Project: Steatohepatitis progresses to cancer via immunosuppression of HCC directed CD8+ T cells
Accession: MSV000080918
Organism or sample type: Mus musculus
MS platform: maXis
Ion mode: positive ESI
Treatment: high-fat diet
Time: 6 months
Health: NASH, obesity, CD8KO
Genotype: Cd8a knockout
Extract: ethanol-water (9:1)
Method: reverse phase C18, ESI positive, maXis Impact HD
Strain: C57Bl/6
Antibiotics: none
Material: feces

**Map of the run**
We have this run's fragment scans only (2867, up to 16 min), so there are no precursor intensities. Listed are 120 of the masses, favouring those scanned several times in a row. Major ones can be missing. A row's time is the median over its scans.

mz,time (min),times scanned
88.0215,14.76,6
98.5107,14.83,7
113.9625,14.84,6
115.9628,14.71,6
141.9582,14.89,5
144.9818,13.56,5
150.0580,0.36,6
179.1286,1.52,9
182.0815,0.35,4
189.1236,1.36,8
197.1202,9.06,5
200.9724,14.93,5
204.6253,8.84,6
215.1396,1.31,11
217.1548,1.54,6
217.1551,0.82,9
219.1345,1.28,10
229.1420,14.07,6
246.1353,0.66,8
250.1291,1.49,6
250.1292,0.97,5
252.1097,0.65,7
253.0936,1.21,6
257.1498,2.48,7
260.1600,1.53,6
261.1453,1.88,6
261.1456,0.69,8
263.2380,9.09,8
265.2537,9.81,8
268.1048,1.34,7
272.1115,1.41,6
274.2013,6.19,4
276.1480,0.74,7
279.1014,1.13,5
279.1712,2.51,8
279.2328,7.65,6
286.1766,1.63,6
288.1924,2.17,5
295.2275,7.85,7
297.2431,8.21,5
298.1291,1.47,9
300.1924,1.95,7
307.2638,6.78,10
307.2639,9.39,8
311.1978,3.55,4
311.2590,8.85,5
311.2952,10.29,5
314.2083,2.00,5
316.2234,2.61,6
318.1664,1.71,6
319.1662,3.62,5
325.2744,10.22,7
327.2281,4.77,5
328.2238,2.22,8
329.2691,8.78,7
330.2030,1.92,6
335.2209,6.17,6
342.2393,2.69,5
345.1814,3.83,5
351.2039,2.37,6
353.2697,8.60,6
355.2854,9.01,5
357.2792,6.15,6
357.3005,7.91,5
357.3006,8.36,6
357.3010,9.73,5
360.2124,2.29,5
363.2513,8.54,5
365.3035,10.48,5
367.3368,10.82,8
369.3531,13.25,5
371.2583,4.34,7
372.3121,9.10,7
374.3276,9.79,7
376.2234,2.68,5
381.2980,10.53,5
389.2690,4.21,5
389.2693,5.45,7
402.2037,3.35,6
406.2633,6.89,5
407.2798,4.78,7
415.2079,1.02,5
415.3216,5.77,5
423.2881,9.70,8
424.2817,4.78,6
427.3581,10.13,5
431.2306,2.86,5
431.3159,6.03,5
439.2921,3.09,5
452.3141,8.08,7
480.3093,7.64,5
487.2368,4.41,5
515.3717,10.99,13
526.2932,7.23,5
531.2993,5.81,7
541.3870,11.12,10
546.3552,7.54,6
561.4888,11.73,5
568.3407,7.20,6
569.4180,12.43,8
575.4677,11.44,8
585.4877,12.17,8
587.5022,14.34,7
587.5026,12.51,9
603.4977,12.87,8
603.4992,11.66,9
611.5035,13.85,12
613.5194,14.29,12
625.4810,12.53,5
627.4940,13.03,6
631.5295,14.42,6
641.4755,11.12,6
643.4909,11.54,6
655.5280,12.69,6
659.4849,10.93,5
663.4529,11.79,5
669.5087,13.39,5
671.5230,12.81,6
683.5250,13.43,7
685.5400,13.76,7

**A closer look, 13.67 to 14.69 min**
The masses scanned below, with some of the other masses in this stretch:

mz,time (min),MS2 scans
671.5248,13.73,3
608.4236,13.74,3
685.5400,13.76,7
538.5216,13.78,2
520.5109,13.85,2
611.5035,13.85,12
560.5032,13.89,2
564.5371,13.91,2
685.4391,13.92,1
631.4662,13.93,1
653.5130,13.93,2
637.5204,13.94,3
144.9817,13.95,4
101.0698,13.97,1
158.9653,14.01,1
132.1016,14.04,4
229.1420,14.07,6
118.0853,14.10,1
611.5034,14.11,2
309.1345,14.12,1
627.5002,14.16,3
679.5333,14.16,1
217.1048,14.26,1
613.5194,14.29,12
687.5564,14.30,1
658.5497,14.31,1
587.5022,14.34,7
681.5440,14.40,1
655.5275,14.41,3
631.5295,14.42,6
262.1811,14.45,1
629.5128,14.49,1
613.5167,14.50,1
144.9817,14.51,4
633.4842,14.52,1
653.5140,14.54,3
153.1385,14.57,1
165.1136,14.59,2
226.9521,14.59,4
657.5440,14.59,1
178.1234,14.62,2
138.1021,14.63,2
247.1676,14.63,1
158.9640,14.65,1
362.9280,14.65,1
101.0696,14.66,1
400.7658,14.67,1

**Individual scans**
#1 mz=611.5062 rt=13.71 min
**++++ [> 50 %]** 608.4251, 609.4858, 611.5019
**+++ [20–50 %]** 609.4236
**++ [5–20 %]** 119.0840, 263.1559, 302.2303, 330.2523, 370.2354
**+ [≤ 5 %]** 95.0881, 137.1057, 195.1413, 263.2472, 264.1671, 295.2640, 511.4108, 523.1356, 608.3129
Ion formula probably C40H67O4+. A better scan would help confirm this.

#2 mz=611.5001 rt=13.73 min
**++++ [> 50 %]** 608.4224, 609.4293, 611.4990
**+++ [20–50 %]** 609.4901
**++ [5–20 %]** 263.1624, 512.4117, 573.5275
Ion formula probably C40H67O4+. A better scan would help confirm this. Much of the strong signal is not assigned to this ion.

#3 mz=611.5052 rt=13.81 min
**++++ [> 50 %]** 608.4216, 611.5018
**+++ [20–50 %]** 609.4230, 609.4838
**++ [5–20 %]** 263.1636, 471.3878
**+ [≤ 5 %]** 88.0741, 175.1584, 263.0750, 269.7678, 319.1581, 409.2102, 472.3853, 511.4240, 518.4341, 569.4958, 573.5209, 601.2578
Ion formula probably C40H67O4+. A better scan would help confirm this.

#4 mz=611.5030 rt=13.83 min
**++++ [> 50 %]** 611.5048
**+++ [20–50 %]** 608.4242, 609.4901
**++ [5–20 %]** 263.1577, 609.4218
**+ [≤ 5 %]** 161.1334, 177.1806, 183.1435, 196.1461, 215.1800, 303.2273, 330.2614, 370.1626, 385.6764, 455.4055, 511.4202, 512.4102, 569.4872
Ion formula probably C40H67O4+. A better scan would help confirm this.

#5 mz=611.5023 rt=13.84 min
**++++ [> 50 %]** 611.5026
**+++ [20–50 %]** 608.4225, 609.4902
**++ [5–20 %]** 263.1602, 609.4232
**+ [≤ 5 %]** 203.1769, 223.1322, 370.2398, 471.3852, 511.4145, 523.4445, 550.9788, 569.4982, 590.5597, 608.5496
Ion formula probably C40H67O4+. A better scan would help confirm this.

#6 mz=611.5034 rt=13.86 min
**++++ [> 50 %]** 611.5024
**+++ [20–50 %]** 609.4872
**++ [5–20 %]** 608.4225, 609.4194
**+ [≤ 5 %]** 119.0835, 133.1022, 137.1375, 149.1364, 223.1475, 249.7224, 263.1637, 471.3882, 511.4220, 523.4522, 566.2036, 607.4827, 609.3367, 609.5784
Ion formula probably C40H67O4+. A better scan would help confirm this.

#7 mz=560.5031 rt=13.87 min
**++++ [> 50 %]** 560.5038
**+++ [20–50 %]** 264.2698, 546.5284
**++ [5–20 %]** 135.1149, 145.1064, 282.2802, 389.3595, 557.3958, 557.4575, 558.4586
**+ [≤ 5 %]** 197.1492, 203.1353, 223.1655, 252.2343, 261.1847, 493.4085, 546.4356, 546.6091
Ion formula probably C36H66NO3+.

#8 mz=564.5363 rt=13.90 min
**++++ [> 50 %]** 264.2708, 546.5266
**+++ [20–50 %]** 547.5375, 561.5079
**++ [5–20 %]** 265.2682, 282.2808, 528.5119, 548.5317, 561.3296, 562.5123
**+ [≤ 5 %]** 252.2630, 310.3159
Composition C36H70NO3+; not identified further. A better scan would help confirm this.

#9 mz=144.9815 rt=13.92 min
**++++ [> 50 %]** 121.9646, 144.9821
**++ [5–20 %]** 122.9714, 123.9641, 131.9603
Likely inorganic or metal-containing ion.

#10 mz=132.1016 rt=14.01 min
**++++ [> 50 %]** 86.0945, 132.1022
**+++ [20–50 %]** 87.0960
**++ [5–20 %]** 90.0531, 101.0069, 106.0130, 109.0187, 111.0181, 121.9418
Composition C6H14NO2+; not identified further. A better scan would help confirm this.

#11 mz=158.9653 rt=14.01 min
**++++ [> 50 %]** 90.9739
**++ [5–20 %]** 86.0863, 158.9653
Likely salt cluster ion. A better scan would help confirm this.

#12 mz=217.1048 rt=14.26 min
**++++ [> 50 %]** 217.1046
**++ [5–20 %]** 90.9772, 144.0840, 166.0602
Likely inorganic or metal-containing ion. A better scan would help confirm this.

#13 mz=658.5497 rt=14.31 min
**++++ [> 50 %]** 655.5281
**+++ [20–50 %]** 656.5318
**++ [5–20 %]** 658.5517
Ion formula probably C46H73S+. What was isolated is the M+1 isotope of that ion.

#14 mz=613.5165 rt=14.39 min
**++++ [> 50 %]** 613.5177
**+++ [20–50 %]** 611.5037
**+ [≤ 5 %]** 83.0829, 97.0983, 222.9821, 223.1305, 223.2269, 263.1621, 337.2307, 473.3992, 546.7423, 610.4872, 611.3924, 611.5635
Ion formula probably C40H69O4+. A better scan would help confirm this.

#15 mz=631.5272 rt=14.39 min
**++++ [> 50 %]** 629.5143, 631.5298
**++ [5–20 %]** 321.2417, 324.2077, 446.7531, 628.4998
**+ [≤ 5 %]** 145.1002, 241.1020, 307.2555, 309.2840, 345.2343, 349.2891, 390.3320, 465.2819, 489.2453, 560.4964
Ion formula probably C40H71O5+. A better scan would help confirm this.

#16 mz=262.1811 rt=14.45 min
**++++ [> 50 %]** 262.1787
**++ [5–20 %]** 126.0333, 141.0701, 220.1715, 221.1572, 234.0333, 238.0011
Ion formula probably C16H24NO2+.

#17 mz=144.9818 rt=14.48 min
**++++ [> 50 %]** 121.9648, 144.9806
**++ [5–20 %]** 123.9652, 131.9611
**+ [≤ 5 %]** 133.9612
Likely inorganic or metal-containing ion.

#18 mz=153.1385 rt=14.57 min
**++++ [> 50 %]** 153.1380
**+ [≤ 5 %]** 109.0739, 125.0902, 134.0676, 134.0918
Ion formula probably C9H17N2+.

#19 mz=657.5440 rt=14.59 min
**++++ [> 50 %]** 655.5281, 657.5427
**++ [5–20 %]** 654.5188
Composition C40H74NaO5+; not identified further.

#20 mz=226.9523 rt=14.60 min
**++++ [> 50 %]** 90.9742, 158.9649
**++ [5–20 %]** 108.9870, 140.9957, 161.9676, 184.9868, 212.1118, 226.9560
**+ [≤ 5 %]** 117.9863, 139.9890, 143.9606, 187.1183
Likely salt cluster ion.

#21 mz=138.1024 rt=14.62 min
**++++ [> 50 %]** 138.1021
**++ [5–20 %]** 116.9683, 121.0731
Ion formula probably C7H12N3+. A better scan would help confirm this.

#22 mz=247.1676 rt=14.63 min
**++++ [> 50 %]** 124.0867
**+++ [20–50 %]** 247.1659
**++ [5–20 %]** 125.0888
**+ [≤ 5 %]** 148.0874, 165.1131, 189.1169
Composition C12H19N6+; not identified further. A better scan would help confirm this.
Peak formulas, by exact mass:
  124.0867 C6H10N3+ (loss of C6H9N3)
  165.1131 C8H13N4+ (loss of C4H6N2)
  247.1659 C12H19N6+ precursor

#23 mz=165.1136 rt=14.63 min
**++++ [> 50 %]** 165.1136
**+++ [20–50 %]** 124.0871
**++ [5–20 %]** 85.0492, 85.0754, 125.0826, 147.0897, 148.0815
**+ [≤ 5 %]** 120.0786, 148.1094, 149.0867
Composition C8H13N4+; not identified further. A better scan would help confirm this.
Peak formulas, by exact mass:
  85.0754 C4H9N2+ (loss of C4H4N2)
  124.0871 C6H10N3+ (loss of C2H3N)
  125.0826 C5H9N4+ (loss of C3H4)
  165.1136 C8H13N4+ precursor

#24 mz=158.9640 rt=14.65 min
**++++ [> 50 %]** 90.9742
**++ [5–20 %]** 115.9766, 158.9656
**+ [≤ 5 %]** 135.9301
Likely salt cluster ion. A better scan would help confirm this.

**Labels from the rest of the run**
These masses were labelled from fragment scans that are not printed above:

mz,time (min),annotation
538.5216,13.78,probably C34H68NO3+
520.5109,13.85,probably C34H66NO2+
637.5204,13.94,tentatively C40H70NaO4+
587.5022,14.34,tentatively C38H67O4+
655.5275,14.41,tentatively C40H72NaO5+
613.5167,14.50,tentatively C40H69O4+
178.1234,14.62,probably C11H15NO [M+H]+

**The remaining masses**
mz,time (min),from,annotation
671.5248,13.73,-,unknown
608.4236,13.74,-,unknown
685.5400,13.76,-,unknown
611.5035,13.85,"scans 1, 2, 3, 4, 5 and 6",tentatively C40H67O4+
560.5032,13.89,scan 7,tentatively C36H66NO3+
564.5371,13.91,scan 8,probably C36H70NO3+
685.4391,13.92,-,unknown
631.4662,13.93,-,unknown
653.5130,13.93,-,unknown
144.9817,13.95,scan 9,probably an inorganic or metal-containing ion
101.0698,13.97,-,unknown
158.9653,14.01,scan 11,probably a salt cluster ion
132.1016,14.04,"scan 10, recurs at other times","probably C6H14NO2+ (perhaps background, or a peak's tail)"
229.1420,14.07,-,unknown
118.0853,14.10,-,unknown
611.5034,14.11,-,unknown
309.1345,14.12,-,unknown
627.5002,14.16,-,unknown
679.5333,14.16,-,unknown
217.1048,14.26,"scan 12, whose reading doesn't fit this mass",unknown
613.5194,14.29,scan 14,tentatively C40H69O4+
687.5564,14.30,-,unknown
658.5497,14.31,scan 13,perhaps an isotope peak of C46H73S+
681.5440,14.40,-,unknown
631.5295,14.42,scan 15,tentatively C40H71O5+
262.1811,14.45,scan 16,tentatively C16H24NO2+
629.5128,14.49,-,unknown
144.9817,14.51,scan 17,probably an inorganic or metal-containing ion
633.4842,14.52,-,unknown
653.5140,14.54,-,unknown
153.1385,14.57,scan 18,tentatively C9H17N2+
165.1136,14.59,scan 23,probably C8H13N4+
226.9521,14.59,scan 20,probably a salt cluster ion
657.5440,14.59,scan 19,probably C40H74NaO5+
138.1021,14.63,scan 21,tentatively C7H12N3+
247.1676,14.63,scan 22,probably C12H19N6+
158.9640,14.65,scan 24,probably a salt cluster ion
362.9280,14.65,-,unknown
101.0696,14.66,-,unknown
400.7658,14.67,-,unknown